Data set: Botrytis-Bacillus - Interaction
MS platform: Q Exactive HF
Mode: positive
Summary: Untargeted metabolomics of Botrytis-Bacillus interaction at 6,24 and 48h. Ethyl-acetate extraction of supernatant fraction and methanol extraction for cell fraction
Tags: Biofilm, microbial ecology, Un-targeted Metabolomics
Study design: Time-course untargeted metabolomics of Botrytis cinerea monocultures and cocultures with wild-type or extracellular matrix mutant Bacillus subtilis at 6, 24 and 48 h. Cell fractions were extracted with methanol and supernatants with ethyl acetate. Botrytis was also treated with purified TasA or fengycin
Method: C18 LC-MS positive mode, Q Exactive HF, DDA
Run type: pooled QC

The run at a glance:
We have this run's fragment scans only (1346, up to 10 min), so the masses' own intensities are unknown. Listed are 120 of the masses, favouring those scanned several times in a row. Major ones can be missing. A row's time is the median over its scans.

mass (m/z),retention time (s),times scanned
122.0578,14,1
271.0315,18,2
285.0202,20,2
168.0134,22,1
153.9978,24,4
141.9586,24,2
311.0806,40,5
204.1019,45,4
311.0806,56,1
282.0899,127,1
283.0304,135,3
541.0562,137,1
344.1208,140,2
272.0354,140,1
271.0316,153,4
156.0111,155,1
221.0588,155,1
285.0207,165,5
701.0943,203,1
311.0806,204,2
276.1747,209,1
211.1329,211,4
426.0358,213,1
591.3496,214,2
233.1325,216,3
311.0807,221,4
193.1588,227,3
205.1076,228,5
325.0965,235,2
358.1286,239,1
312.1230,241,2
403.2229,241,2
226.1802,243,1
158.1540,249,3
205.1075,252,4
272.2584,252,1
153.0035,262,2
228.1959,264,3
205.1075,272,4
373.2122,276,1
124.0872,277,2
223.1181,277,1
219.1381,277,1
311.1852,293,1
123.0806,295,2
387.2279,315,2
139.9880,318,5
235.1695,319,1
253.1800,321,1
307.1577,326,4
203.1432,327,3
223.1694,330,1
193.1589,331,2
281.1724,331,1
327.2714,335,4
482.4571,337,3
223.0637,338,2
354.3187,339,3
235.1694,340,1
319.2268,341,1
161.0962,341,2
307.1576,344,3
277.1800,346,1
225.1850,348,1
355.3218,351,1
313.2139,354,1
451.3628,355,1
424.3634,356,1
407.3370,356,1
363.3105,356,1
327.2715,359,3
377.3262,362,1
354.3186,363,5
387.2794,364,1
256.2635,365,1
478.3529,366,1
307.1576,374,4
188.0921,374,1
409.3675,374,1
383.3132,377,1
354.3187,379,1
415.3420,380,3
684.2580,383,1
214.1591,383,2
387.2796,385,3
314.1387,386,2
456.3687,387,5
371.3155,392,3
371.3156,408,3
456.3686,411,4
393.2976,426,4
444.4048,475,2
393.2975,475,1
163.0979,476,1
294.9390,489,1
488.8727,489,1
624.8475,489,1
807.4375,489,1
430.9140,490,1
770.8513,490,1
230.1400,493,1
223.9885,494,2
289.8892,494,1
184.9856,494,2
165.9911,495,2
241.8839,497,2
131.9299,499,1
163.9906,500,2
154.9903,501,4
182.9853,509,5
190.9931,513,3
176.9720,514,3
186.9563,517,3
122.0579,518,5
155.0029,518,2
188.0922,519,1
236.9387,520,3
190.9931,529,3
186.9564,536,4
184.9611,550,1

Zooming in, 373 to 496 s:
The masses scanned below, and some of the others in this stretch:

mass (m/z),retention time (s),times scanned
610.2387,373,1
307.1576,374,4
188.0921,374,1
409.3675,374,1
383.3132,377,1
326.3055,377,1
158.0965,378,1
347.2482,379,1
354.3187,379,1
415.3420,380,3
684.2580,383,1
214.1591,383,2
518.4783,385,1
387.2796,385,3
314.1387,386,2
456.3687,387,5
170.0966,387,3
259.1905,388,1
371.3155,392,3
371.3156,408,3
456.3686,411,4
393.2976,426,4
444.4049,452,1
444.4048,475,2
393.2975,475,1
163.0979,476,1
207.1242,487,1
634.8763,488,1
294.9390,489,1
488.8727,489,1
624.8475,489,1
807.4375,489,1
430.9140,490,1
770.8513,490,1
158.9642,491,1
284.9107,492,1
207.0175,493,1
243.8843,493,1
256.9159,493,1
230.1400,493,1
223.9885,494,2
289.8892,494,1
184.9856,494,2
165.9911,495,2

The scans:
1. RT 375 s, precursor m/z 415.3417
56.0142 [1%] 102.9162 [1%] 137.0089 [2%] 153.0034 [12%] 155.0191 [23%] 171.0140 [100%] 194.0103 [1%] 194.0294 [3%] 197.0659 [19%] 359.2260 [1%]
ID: Ion formula C24H47O5+; adduct and structure open. A better scan would help confirm this. Some main peaks are unassigned, so the spectrum may be mixed.

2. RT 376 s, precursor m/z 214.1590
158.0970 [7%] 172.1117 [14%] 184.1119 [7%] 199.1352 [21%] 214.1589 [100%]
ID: Likely formula C15H19N ([M+H]+, ion C15H20N+). Estimated probability 0.87.
Possible structures for C15H19N [M+H]+ (probability): CC1(C)C2Cc3nc4c(cc3C1C2)CCC4 7%; Herbindole A, Cc1c2c(c3[nH]ccc3c1C)C(C)CC2C 6%; CC=Cc1c(CC)c2n3c1CCC3CC=C2 5%; something else 82%
Peak assignments: 158.0970 C11H12N+ loss of C4H8; 172.1117 C12H14N+ loss of C3H6; 184.1119 C13H14N+ loss of C2H6; 199.1352 C14H17N+•; 214.1589 precursor

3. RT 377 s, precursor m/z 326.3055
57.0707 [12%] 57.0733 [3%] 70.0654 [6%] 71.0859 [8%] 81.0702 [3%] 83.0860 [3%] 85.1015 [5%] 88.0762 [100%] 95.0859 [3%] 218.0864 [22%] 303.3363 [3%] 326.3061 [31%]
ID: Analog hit: Palmitoylethanolamide | CCCCCCCCCCCCCCCC(=O)NCCO | [M+H]+ | delta +26.0157 | +C2H2. (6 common, 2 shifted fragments) Ion C20H40NO2+, neutral C20H39NO2. Most simply C2H2 more (two carbons and a double bond), position undetermined. Treat the relationship as a lead only.
Peak assignments: 57.0707 C4H9+; 70.0654 C4H8N+; 71.0859 C5H11+; 81.0702 C6H9+; 83.0860 C6H11+; 85.1015 C6H13+; 88.0762 C4H10NO+; 95.0859 C7H11+; 326.3061 precursor

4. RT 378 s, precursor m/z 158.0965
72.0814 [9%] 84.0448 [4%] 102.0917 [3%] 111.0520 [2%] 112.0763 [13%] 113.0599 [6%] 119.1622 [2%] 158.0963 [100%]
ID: Ion formula probably C11H12N+. May be an in-source fragment.

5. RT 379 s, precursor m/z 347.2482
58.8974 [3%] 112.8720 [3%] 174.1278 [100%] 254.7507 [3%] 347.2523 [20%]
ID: Ion formula C24H31N2+; adduct and structure open. Estimated probability 0.99.
Peak assignments: 174.1278 C12H16N+; 347.2523 precursor

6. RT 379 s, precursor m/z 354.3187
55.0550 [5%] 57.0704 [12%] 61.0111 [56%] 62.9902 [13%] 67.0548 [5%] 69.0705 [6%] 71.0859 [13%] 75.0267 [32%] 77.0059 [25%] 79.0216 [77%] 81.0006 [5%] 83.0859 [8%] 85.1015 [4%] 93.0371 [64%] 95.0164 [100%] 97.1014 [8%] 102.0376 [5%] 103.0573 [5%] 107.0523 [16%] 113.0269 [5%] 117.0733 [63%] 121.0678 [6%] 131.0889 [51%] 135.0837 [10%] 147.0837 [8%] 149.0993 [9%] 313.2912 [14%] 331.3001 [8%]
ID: Low-mass fragments fit 97.1014 C7H13+, 83.0859 C6H11+, 71.0859 C5H11+, 69.0705 C5H9+, 57.0704 C4H9+.

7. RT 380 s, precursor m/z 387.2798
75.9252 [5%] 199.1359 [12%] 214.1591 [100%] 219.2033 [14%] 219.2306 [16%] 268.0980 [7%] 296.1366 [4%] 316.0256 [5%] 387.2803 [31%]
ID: Likely formula C27H34N2 ([M+H]+, ion C27H35N2+). Estimated probability 0.92.
Possible structures for C27H34N2 [M+H]+ (probability): CC1=CC(C)(C)Nc2ccc(C(C)(C)c3ccc4c(c3)C(C)=CC(C)(C)N4)cc21 42%; CC1=CC(C)(C)Nc2cc(C(C)(C)c3ccc4c(c3)NC(C)(C)C=C4C)ccc21 5%; something else 53%
Peak assignments: 199.1359 C14H17N+•; 214.1591 C15H20N+; 387.2803 precursor

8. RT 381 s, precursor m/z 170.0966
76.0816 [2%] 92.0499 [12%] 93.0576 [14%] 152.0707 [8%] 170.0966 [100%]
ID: Ion formula C12H12N+; adduct and structure open. Estimated probability 1.00.
Peak assignments: 92.0499 C6H6N+ loss of C6H6; 93.0576 C6H7N+•; 170.0966 precursor

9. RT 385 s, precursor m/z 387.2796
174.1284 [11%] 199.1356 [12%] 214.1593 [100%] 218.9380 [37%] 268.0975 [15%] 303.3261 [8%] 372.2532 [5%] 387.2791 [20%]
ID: Ion formula probably C27H35N2+. Estimated probability 0.84.
Possible structures for C27H34N2 [M+H]+ (probability): CC1=CC(C)(C)Nc2ccc(C(C)(C)c3ccc4c(c3)C(C)=CC(C)(C)N4)cc21 12%; something else 88%
Peak assignments: 174.1284 C12H16N+; 199.1356 C14H17N+•; 214.1593 C15H20N+; 387.2791 precursor

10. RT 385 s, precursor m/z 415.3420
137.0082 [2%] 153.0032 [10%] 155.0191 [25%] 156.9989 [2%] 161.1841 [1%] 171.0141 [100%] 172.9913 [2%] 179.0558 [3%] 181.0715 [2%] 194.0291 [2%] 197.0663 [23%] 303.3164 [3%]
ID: Ion formula C24H47O5+; adduct and structure open. A better scan would help confirm this. Some main peaks are unassigned, so the spectrum may be mixed.

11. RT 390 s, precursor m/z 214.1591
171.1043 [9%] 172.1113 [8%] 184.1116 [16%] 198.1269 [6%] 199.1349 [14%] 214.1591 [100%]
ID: Ion formula probably C15H20N+. The call may need more than this one scan.

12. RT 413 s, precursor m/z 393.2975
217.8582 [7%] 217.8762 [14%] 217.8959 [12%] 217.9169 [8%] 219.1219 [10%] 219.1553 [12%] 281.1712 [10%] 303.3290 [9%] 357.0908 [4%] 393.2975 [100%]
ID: Ion formula C22H42NaO4+; adduct and structure open. This ion alone may not settle the call.

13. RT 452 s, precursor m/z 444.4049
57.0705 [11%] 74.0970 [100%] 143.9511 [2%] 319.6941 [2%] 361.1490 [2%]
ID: Ion formula C26H54NO4+; adduct and structure open. Estimated probability 0.95.
Possible structures for C26H53NO4 [M+H]+ (probability): (1-hydroxy-3-octadecoxypropan-2-yl) N-butylcarbamate, CCCCCCCCCCCCCCCCCCOCC(CO)OC(=O)NCCCC 22%; something else 78%
Peak assignments: 57.0705 C4H9+; 74.0970 C4H12N+

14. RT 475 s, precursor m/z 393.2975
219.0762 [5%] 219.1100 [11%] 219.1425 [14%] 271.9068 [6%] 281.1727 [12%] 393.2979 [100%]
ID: Ion formula probably C22H42NaO4+.

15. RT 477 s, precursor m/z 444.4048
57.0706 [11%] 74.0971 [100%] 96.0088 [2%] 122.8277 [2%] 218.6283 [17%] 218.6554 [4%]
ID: Ion formula C26H54NO4+; adduct and structure open. Estimated probability 0.97. Likely class: Glycerolipids.
Possible structures for C26H53NO4 [M+H]+ (probability): (1-hydroxy-3-octadecoxypropan-2-yl) N-butylcarbamate, CCCCCCCCCCCCCCCCCCOCC(CO)OC(=O)NCCCC 13%; something else 87%
Peak assignments: 57.0706 C4H9+; 74.0971 C4H12N+

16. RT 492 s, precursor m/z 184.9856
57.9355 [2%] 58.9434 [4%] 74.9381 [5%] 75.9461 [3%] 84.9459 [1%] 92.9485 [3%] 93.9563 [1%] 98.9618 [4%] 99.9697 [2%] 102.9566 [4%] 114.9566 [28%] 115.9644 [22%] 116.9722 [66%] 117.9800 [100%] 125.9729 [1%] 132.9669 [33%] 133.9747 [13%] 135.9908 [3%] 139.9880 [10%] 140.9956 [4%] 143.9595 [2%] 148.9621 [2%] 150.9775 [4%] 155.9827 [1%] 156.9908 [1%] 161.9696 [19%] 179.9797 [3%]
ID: Reads as inorganic or metal-containing ion. Estimated probability 0.80.

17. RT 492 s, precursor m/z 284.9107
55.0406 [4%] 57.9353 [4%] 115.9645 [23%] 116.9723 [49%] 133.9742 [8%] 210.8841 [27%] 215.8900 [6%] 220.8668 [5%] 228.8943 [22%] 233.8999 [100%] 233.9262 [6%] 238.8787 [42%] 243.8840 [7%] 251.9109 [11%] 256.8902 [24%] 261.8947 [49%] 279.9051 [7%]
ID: Reads as inorganic or metal-containing ion. Estimated probability 0.80.

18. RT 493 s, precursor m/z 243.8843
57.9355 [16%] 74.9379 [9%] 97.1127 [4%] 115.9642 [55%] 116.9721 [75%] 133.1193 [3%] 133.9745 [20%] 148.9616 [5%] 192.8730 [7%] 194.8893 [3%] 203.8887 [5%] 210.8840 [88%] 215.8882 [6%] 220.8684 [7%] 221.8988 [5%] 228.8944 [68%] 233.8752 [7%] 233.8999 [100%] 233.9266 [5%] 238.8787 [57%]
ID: Reads as inorganic or metal-containing ion. Estimated probability 0.80.

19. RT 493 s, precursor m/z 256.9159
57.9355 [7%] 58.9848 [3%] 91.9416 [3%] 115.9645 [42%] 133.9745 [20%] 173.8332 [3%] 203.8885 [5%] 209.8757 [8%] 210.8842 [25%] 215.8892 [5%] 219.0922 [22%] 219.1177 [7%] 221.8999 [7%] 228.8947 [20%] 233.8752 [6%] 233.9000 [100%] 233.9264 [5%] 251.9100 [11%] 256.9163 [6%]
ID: Reads as inorganic or metal-containing ion. Estimated probability 0.80.

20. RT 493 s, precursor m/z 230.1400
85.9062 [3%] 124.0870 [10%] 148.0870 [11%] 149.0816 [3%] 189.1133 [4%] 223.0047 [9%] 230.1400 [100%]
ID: Ion formula C12H16N5+; adduct and structure open. Estimated probability 0.99.
Peak assignments: 124.0870 C6H10N3+; 148.0870 C8H10N3+ loss of C4H6N2; 149.0816 C7H9N4+ loss of C5H7N; 189.1133 C10H13N4+ loss of C2H3N; 230.1400 precursor

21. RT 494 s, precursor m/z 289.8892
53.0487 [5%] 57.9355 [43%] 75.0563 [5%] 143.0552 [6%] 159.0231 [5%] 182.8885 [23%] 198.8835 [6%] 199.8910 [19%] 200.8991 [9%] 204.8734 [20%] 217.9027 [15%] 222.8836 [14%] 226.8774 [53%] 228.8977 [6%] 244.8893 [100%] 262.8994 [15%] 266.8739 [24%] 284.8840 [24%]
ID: Reads as inorganic or metal-containing ion. Estimated probability 0.80.

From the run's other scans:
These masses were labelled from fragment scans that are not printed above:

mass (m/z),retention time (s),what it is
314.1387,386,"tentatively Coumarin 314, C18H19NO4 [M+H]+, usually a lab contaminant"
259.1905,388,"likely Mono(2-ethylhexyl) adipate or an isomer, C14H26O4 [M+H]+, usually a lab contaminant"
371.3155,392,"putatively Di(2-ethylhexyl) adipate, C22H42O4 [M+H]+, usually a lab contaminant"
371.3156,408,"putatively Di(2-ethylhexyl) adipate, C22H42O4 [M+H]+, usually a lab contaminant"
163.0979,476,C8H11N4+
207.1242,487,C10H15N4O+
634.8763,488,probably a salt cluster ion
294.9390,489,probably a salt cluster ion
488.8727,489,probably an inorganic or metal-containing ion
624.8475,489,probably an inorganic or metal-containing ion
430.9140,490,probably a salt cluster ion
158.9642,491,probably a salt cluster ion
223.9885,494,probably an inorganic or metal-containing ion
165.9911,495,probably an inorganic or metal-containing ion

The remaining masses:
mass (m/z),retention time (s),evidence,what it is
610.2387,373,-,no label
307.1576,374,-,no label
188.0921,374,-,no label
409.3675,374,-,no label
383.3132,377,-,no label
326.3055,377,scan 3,probably C20H39NO2 [M+H]+
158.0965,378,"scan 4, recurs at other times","tentatively C11H12N+ (perhaps background, or a peak's tail)"
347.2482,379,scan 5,C24H31N2+
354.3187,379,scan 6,no label
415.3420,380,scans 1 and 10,probably C24H47O5+ (the spectrum may be mixed)
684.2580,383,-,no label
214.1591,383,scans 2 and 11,probably C15H19N [M+H]+
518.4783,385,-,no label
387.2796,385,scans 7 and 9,probably C27H34N2 [M+H]+
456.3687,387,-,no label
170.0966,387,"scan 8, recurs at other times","C12H12N+ (perhaps background, or a peak's tail)"
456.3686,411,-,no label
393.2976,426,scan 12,probably C22H42NaO4+
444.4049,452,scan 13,C26H54NO4+
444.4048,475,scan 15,C26H54NO4+
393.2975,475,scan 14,tentatively C22H42NaO4+
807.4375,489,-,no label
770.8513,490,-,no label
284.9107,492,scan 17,probably an inorganic or metal-containing ion
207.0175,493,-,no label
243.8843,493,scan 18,probably an inorganic or metal-containing ion
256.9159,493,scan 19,probably an inorganic or metal-containing ion
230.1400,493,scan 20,C12H16N5+
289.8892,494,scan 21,probably an inorganic or metal-containing ion
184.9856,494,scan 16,probably an inorganic or metal-containing ion